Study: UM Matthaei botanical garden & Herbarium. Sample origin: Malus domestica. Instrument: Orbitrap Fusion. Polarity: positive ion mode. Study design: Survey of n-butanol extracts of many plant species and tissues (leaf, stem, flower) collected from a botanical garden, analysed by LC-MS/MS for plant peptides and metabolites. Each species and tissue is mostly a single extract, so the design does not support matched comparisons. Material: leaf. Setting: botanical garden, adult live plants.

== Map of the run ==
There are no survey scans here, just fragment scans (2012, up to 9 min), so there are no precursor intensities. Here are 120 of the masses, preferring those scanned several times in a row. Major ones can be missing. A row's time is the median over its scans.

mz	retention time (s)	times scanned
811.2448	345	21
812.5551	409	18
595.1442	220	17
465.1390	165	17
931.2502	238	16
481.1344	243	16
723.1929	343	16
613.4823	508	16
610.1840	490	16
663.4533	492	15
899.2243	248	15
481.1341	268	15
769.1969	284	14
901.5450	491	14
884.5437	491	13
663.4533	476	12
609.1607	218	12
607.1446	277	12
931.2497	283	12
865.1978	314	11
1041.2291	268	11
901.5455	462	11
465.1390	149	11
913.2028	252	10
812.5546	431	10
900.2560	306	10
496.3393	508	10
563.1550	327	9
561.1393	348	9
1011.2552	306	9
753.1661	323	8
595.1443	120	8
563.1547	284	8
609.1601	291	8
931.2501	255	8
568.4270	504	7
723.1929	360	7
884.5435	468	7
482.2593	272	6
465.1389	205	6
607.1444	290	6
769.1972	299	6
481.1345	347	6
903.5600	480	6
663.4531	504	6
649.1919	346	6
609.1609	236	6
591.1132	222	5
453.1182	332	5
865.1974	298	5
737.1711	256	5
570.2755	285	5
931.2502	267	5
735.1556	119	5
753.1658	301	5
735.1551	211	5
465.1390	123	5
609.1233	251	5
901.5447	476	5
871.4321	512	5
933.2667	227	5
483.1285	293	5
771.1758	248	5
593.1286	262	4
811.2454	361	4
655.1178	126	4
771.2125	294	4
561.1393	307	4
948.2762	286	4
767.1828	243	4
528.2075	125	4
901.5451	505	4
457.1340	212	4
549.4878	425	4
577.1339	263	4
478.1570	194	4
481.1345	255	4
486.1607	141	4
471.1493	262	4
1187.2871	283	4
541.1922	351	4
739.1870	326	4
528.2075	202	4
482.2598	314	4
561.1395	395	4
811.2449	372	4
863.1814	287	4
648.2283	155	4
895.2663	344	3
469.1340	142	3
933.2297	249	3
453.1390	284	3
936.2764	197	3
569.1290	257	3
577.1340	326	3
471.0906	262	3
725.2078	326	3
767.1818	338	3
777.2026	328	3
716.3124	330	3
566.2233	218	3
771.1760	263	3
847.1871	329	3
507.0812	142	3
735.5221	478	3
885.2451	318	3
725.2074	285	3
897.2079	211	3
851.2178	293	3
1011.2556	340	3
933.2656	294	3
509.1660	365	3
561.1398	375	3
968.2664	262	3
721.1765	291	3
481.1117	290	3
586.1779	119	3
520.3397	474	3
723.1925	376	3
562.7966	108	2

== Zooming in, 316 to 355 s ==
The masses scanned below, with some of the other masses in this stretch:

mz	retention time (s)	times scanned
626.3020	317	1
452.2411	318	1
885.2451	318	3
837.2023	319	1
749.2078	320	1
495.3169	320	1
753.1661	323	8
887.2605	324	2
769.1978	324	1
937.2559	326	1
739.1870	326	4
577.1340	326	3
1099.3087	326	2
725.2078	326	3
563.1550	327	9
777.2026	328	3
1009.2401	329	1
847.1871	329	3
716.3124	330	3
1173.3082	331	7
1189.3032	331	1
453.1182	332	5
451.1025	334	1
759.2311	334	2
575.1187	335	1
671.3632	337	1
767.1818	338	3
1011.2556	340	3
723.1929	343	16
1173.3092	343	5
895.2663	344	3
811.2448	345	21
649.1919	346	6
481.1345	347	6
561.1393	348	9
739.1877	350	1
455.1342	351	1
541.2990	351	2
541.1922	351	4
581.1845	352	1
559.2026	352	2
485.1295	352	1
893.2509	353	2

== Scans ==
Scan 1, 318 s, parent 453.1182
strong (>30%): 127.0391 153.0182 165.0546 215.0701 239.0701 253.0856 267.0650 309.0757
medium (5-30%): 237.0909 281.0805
Likely formula C24H20O9 ([M+H]+, ion C24H21O9+).
Annotated peaks:
- 127.0391: C6H7O3+
- 153.0182: C7H5O4+
- 165.0546: C9H9O3+
- 215.0701: C13H11O3+
- 237.0909: C16H13O2+
- 239.0701: C15H11O3+
- 253.0856: C16H13O3+
- 267.0650: C16H11O4+
- 281.0805: C17H13O4+
- 309.0757: C18H13O5+

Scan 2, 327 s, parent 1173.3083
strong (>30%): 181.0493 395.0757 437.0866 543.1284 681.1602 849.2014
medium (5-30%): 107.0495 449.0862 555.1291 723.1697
Best ion formula, uncertain: C57H57O27+.
Annotated peaks:
- 107.0495: C7H7O+
- 181.0493: C9H9O4+
- 395.0757: C21H15O8+
- 437.0866: C23H17O9+
- 449.0862: C24H17O9+
- 849.2014: C45H37O17+

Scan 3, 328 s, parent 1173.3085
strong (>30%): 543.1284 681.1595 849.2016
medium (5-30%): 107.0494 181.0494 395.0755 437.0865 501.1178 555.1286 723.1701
Best ion formula, uncertain: C57H57O27+.
Annotated peaks:
- 107.0494: C7H7O+
- 181.0494: C9H9O4+
- 395.0755: C21H15O8+
- 437.0865: C23H17O9+
- 501.1178: C28H21O9+
- 849.2016: C45H37O17+

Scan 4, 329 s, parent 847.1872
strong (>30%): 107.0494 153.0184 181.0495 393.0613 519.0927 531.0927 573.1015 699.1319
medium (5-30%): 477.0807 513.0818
Low-mass fragments fit 107.0494 C7H7O+.

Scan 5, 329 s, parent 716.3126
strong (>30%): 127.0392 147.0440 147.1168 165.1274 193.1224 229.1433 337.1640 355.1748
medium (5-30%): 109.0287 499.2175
Likely formula C33H46O16 ([M+NH4]+, ion C33H50NO16+).
Annotated peaks:
- 109.0287: C6H5O2+
- 127.0392: C6H7O3+
- 147.0440: C9H7O2+
- 147.1168: C11H15+
- 165.1274: C11H17O+
- 193.1224: C12H17O2+
- 229.1433: C12H21O4+
- 337.1640: C18H25O6+
- 355.1748: C18H27O7+
- 499.2175: C24H35O11+

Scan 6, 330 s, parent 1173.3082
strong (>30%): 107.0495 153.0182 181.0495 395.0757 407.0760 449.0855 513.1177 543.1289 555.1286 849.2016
Best ion formula, uncertain: C57H57O27+.
Annotated peaks:
- 107.0495: C7H7O+
- 153.0182: C7H5O4+
- 181.0495: C9H9O4+
- 395.0757: C21H15O8+
- 407.0760: C22H15O8+
- 449.0855: C24H17O9+
- 513.1177: C29H21O9+
- 849.2016: C45H37O17+

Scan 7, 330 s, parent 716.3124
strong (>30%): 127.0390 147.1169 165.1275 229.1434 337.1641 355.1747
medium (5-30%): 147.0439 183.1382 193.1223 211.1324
Likely formula C33H46O16 ([M+NH4]+, ion C33H50NO16+).
Annotated peaks:
- 127.0390: C6H7O3+
- 147.0439: C9H7O2+
- 147.1169: C11H15+
- 165.1275: C11H17O+
- 183.1382: C11H19O2+
- 193.1223: C12H17O2+
- 211.1324: C12H19O3+
- 229.1434: C12H21O4+
- 337.1641: C18H25O6+
- 355.1747: C18H27O7+

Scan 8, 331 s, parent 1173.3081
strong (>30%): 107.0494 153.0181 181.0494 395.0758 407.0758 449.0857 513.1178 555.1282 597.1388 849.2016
Best ion formula, uncertain: C57H57O27+.
Annotated peaks:
- 107.0494: C7H7O+
- 153.0181: C7H5O4+
- 181.0494: C9H9O4+
- 395.0758: C21H15O8+
- 407.0758: C22H15O8+
- 449.0857: C24H17O9+
- 513.1178: C29H21O9+
- 849.2016: C45H37O17+

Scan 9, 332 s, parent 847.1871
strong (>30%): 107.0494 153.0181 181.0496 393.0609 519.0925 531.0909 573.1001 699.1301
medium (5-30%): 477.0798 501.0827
Low-mass fragments fit 107.0494 C7H7O+.

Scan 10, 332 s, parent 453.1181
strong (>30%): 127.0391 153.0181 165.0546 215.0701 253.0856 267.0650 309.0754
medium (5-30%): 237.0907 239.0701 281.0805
Likely formula C24H20O9 ([M+H]+, ion C24H21O9+).
Annotated peaks:
- 127.0391: C6H7O3+
- 153.0181: C7H5O4+
- 165.0546: C9H9O3+
- 215.0701: C13H11O3+
- 237.0907: C16H13O2+
- 239.0701: C15H11O3+
- 253.0856: C16H13O3+
- 267.0650: C16H11O4+
- 281.0805: C17H13O4+
- 309.0754: C18H13O5+

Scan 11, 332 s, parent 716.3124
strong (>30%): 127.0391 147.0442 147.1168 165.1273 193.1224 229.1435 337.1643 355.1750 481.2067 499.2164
Likely formula C33H46O16 ([M+NH4]+, ion C33H50NO16+).
Annotated peaks:
- 127.0391: C6H7O3+
- 147.0442: C9H7O2+
- 147.1168: C11H15+
- 165.1273: C11H17O+
- 193.1224: C12H17O2+
- 229.1435: C12H21O4+
- 337.1643: C18H25O6+
- 355.1750: C18H27O7+
- 481.2067: C24H33O10+
- 499.2164: C24H35O11+

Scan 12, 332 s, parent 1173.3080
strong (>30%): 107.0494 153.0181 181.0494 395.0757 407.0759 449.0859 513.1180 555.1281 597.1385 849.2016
Best ion formula, uncertain: C57H57O27+.
Annotated peaks:
- 107.0494: C7H7O+
- 153.0181: C7H5O4+
- 181.0494: C9H9O4+
- 395.0757: C21H15O8+
- 407.0759: C22H15O8+
- 449.0859: C24H17O9+
- 513.1180: C29H21O9+
- 849.2016: C45H37O17+

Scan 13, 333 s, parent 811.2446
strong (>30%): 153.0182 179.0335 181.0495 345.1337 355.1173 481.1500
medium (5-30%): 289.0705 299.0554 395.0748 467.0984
Unknown.

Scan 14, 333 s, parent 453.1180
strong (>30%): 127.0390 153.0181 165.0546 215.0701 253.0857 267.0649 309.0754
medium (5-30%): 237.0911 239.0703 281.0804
Likely formula C24H20O9 ([M+H]+, ion C24H21O9+).
Annotated peaks:
- 127.0390: C6H7O3+
- 153.0181: C7H5O4+
- 165.0546: C9H9O3+
- 215.0701: C13H11O3+
- 237.0911: C16H13O2+
- 239.0703: C15H11O3+
- 253.0857: C16H13O3+
- 267.0649: C16H11O4+
- 281.0804: C17H13O4+
- 309.0754: C18H13O5+

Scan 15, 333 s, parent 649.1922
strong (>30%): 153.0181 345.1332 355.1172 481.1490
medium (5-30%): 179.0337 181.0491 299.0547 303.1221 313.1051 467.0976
Best ion formula, uncertain: C34H33O13+. This ion alone may not settle the call.
Annotated peaks:
- 153.0181: C7H5O4+
- 179.0337: C9H7O4+
- 181.0491: C9H9O4+
- 299.0547: C16H11O6+
- 303.1221: C17H19O5+
- 345.1332: C19H21O6+
- 355.1172: C20H19O6+
- 467.0976: C24H19O10+
- 481.1490: C26H25O9+

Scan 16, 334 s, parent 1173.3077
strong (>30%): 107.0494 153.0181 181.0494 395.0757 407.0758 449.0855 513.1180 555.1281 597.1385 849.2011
Best ion formula, uncertain: C57H57O27+.
Annotated peaks:
- 107.0494: C7H7O+
- 153.0181: C7H5O4+
- 181.0494: C9H9O4+
- 395.0757: C21H15O8+
- 407.0758: C22H15O8+
- 449.0855: C24H17O9+
- 513.1180: C29H21O9+
- 849.2011: C45H37O17+

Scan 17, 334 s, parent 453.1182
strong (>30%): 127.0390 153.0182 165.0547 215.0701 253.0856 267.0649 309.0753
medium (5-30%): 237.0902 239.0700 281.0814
Likely formula C24H20O9 ([M+H]+, ion C24H21O9+).
Annotated peaks:
- 127.0390: C6H7O3+
- 153.0182: C7H5O4+
- 165.0547: C9H9O3+
- 215.0701: C13H11O3+
- 237.0902: C16H13O2+
- 239.0700: C15H11O3+
- 253.0856: C16H13O3+
- 267.0649: C16H11O4+
- 281.0814: C17H13O4+
- 309.0753: C18H13O5+

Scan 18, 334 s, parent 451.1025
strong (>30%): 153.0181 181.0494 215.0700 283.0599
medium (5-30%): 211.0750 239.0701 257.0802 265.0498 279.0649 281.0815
Best ion formula, uncertain: C24H19O9+.
Annotated peaks:
- 153.0181: C7H5O4+
- 181.0494: C9H9O4+
- 211.0750: C14H11O2+
- 215.0700: C13H11O3+
- 239.0701: C15H11O3+
- 257.0802: C15H13O4+
- 265.0498: C16H9O4+
- 279.0649: C17H11O4+
- 281.0815: C17H13O4+
- 283.0599: C16H11O5+

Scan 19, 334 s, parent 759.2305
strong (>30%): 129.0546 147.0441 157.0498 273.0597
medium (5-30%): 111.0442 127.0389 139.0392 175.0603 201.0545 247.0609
Tentative formulas, best first: C33H43O20+, score 0.24; C40H39O15+, score 0.16. Low-mass fragments fit 139.0392 C7H7O3+, 111.0442 C6H7O2+.

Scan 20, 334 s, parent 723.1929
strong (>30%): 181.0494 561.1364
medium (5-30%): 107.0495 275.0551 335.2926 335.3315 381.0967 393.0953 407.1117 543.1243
Best ion formula, uncertain: C36H35O16+.
Annotated peaks:
- 107.0495: C7H7O+
- 181.0494: C9H9O4+
- 275.0551: C14H11O6+
- 381.0967: C21H17O7+
- 393.0953: C22H17O7+
- 407.1117: C23H19O7+

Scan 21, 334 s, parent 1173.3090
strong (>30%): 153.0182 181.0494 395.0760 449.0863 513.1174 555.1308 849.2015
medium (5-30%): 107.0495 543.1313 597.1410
Best ion formula, uncertain: C57H57O27+.
Annotated peaks:
- 107.0495: C7H7O+
- 153.0182: C7H5O4+
- 181.0494: C9H9O4+
- 395.0760: C21H15O8+
- 449.0863: C24H17O9+
- 513.1174: C29H21O9+
- 849.2015: C45H37O17+

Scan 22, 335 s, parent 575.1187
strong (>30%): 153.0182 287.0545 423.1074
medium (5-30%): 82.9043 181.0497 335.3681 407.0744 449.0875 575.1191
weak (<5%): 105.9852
Likely formula C30H22O12 ([M+H]+, ion C30H23O12+).
Possible structures for C30H22O12 [M+H]+ (probability):
- Garcinia biflavonoid 2, O=C1c2c(O)cc(O)c(C3C(=O)c4c(O)cc(O)cc4OC3c3ccc(O)cc3)c2OC(c2ccc(O)c(O)c2)C1O, p=0.34
- O=C1CC(c2ccc(O)c(O)c2)Oc2c1c(O)cc(O)c2C1C(=O)c2c(O)cc(O)cc2OC1c1ccc(O)c(O)c1, p=0.03
- other, p=0.63
Annotated peaks:
- 153.0182: C7H5O4+
- 181.0497: C9H9O4+
- 287.0545: C15H11O6+
- 423.1074: C23H19O8+
- 449.0875: C24H17O9+
- 575.1191: C30H23O12+ (precursor)

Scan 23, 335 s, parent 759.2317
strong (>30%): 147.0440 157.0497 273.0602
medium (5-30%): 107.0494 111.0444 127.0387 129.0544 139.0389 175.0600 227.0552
Tentative formulas, best first: C33H43O20+, score 0.38; C31H44NaO20+, score 0.15; C28H43N2O22+, score 0.11. Low-mass fragments fit 111.0444 C6H7O2+, 107.0494 C7H7O+.

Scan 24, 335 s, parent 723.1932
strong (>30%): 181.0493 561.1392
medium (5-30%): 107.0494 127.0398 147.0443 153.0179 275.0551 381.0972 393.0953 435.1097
Best ion formula, uncertain: C36H35O16+.
Annotated peaks:
- 107.0494: C7H7O+
- 127.0398: C6H7O3+
- 147.0443: C9H7O2+
- 153.0179: C7H5O4+
- 181.0493: C9H9O4+
- 275.0551: C14H11O6+
- 381.0972: C21H17O7+
- 393.0953: C22H17O7+
- 435.1097: C24H19O8+
- 561.1392: C30H25O11+

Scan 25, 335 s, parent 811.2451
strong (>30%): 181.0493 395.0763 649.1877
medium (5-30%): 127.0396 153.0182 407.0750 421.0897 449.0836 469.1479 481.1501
Best ion formula, uncertain: C40H43O18+.
Annotated peaks:
- 127.0396: C6H7O3+
- 153.0182: C7H5O4+
- 181.0493: C9H9O4+
- 395.0763: C21H15O8+
- 407.0750: C22H15O8+
- 469.1479: C25H25O9+
- 481.1501: C26H25O9+

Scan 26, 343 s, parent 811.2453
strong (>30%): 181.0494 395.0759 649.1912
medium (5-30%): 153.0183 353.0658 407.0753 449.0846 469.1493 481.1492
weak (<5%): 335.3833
Best ion formula, uncertain: C40H43O18+.
Annotated peaks:
- 153.0183: C7H5O4+
- 181.0494: C9H9O4+
- 353.0658: C19H13O7+
- 395.0759: C21H15O8+
- 407.0753: C22H15O8+
- 469.1493: C25H25O9+
- 481.1492: C26H25O9+
- 649.1912: C34H33O13+

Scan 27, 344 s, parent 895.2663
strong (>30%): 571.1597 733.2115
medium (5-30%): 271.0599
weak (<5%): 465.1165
Losses from the precursor: C6H10O5 to 733.2115, C12H20O10 to 571.1597.

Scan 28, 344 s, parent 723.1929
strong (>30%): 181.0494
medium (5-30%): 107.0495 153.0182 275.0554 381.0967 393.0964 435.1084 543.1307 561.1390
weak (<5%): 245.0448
Best ion formula, uncertain: C36H35O16+.
Annotated peaks:
- 107.0495: C7H7O+
- 153.0182: C7H5O4+
- 181.0494: C9H9O4+
- 245.0448: C13H9O5+
- 275.0554: C14H11O6+
- 381.0967: C21H17O7+
- 393.0964: C22H17O7+
- 435.1084: C24H19O8+
- 543.1307: C30H23O10+
- 561.1390: C30H25O11+

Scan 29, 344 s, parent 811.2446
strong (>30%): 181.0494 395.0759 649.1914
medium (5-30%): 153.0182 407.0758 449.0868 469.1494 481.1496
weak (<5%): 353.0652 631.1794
Best ion formula, uncertain: C40H43O18+.
Annotated peaks:
- 153.0182: C7H5O4+
- 181.0494: C9H9O4+
- 353.0652: C19H13O7+
- 395.0759: C21H15O8+
- 407.0758: C22H15O8+
- 449.0868: C24H17O9+
- 469.1494: C25H25O9+
- 481.1496: C26H25O9+
- 631.1794: C34H31O12+
- 649.1914: C34H33O13+

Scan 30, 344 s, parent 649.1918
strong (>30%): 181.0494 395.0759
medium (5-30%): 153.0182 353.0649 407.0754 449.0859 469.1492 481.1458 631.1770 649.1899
Tentative formulas, best first: C34H33O13+, score 0.64; C27H38O16P+, score 0.09. The first would be C34H32O13 as [M+H]+. If C34H33O13+: fragment formulas: 481.1458 C33H21O4+, 469.1492 C25H25O9+, 449.0859 C24H17O9+, 407.0754 C22H15O8+, 395.0759 C21H15O8+, 353.0649 C19H13O7+, 181.0494 C9H9O4+, 153.0182 C7H5O4+.

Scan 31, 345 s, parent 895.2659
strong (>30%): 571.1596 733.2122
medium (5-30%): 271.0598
Losses from the precursor: C6H10O5 to 733.2122, C12H20O10 to 571.1596.

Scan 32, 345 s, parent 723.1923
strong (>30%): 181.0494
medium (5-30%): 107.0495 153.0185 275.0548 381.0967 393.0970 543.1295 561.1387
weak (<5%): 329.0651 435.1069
Best ion formula, uncertain: C36H35O16+.
Annotated peaks:
- 107.0495: C7H7O+
- 153.0185: C7H5O4+
- 181.0494: C9H9O4+
- 275.0548: C14H11O6+
- 329.0651: C17H13O7+
- 381.0967: C21H17O7+
- 393.0970: C22H17O7+
- 435.1069: C24H19O8+
- 543.1295: C30H23O10+
- 561.1387: C30H25O11+

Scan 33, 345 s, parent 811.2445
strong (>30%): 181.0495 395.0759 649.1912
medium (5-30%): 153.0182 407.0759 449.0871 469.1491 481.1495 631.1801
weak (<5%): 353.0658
Best ion formula, uncertain: C40H43O18+.
Annotated peaks:
- 153.0182: C7H5O4+
- 181.0495: C9H9O4+
- 395.0759: C21H15O8+
- 407.0759: C22H15O8+
- 449.0871: C24H17O9+
- 469.1491: C25H25O9+
- 481.1495: C26H25O9+
- 631.1801: C34H31O12+
- 649.1912: C34H33O13+

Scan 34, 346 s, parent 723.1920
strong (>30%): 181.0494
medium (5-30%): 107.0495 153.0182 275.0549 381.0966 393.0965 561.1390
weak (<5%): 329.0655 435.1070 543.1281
Best ion formula, uncertain: C36H35O16+.
Annotated peaks:
- 107.0495: C7H7O+
- 153.0182: C7H5O4+
- 181.0494: C9H9O4+
- 275.0549: C14H11O6+
- 329.0655: C17H13O7+
- 381.0966: C21H17O7+
- 393.0965: C22H17O7+
- 543.1281: C30H23O10+
- 561.1390: C30H25O11+

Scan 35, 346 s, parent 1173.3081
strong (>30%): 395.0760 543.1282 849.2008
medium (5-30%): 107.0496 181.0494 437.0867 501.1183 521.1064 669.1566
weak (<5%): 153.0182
Best ion formula, uncertain: C57H57O27+.
Annotated peaks:
- 107.0496: C7H7O+
- 153.0182: C7H5O4+
- 181.0494: C9H9O4+
- 395.0760: C21H15O8+
- 437.0867: C23H17O9+
- 501.1183: C28H21O9+
- 669.1566: C18H37O26+
- 849.2008: C45H37O17+

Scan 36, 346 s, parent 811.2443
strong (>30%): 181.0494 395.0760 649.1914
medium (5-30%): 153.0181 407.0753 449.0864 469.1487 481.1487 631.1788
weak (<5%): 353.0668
Best ion formula, uncertain: C40H43O18+.
Annotated peaks:
- 153.0181: C7H5O4+
- 181.0494: C9H9O4+
- 395.0760: C21H15O8+
- 407.0753: C22H15O8+
- 449.0864: C24H17O9+
- 469.1487: C25H25O9+
- 481.1487: C26H25O9+
- 631.1788: C34H31O12+
- 649.1914: C34H33O13+

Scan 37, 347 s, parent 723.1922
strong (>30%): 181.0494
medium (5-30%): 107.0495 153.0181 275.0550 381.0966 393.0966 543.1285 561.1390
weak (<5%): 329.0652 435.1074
Best ion formula, uncertain: C36H35O16+.
Annotated peaks:
- 107.0495: C7H7O+
- 153.0181: C7H5O4+
- 181.0494: C9H9O4+
- 275.0550: C14H11O6+
- 329.0652: C17H13O7+
- 381.0966: C21H17O7+
- 393.0966: C22H17O7+
- 435.1074: C24H19O8+
- 543.1285: C30H23O10+
- 561.1390: C30H25O11+

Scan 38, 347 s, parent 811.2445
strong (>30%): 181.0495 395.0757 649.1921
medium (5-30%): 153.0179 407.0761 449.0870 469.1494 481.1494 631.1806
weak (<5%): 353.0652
Best ion formula, uncertain: C40H43O18+.
Annotated peaks:
- 153.0179: C7H5O4+
- 181.0495: C9H9O4+
- 353.0652: C19H13O7+
- 395.0757: C21H15O8+
- 407.0761: C22H15O8+
- 449.0870: C24H17O9+
- 469.1494: C25H25O9+
- 481.1494: C26H25O9+
- 631.1806: C34H31O12+
- 649.1921: C34H33O13+

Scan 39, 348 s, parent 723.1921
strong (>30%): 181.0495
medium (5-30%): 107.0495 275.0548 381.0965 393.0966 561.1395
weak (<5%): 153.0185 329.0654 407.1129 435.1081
Best ion formula, uncertain: C36H35O16+.
Annotated peaks:
- 107.0495: C7H7O+
- 153.0185: C7H5O4+
- 181.0495: C9H9O4+
- 275.0548: C14H11O6+
- 329.0654: C17H13O7+
- 381.0965: C21H17O7+
- 393.0966: C22H17O7+
- 407.1129: C23H19O7+
- 435.1081: C24H19O8+
- 561.1395: C30H25O11+

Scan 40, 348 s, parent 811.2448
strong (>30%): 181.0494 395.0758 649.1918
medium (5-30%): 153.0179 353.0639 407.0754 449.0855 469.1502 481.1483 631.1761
Best ion formula, uncertain: C40H43O18+.
Annotated peaks:
- 153.0179: C7H5O4+
- 181.0494: C9H9O4+
- 395.0758: C21H15O8+
- 407.0754: C22H15O8+
- 449.0855: C24H17O9+
- 469.1502: C25H25O9+
- 481.1483: C26H25O9+
- 649.1918: C34H33O13+

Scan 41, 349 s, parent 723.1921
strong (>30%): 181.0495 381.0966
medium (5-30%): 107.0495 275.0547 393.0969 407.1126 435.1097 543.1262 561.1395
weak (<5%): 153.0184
Best ion formula, uncertain: C36H35O16+.
Annotated peaks:
- 107.0495: C7H7O+
- 181.0495: C9H9O4+
- 275.0547: C14H11O6+
- 381.0966: C21H17O7+
- 393.0969: C22H17O7+
- 407.1126: C23H19O7+
- 435.1097: C24H19O8+
- 561.1395: C30H25O11+

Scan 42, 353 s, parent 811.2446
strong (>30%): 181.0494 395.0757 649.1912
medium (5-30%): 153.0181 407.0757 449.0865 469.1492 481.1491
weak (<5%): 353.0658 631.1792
Best ion formula, uncertain: C40H43O18+.
Annotated peaks:
- 153.0181: C7H5O4+
- 181.0494: C9H9O4+
- 353.0658: C19H13O7+
- 395.0757: C21H15O8+
- 407.0757: C22H15O8+
- 449.0865: C24H17O9+
- 469.1492: C25H25O9+
- 481.1491: C26H25O9+
- 631.1792: C34H31O12+
- 649.1912: C34H33O13+

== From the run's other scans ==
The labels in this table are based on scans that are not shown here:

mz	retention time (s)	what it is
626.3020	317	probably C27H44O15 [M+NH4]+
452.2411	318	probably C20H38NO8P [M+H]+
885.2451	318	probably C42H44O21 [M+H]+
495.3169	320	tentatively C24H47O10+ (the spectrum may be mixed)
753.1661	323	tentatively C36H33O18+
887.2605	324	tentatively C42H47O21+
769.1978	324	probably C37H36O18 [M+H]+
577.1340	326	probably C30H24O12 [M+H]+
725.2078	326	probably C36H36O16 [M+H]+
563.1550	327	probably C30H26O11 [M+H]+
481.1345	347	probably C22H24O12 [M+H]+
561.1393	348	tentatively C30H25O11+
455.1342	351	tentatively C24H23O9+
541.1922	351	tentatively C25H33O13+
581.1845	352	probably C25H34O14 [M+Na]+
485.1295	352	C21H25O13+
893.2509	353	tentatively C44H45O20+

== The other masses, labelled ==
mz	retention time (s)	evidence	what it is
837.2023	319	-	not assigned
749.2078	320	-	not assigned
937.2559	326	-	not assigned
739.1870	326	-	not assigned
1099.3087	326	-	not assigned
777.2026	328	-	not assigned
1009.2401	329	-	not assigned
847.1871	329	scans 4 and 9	not assigned
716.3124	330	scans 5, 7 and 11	probably C33H46O16 [M+NH4]+
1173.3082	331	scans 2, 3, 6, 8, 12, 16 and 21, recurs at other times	tentatively C57H57O27+ (perhaps background, or a peak's tail)
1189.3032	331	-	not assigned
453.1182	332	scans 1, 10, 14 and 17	probably C24H20O9 [M+H]+
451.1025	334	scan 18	tentatively C24H19O9+
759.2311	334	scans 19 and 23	not assigned
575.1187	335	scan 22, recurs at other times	probably C30H22O12 [M+H]+ (perhaps background, or a peak's tail)
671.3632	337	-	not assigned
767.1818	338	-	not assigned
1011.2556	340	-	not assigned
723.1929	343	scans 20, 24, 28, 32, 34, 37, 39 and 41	tentatively C36H35O16+
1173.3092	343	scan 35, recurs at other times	tentatively C57H57O27+ (perhaps background, or a peak's tail)
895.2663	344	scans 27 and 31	not assigned
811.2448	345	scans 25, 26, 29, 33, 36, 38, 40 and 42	tentatively C40H43O18+
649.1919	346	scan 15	tentatively C34H33O13+
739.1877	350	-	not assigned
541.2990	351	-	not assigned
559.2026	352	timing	probably [M+H]+ of the molecule that gives 581.1845 (C25H34O14)

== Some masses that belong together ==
- At 352 s, 2 masses probably come from one molecule, C25H34O14: 581.1845 [M+Na]+ and 559.2026 [M+H]+.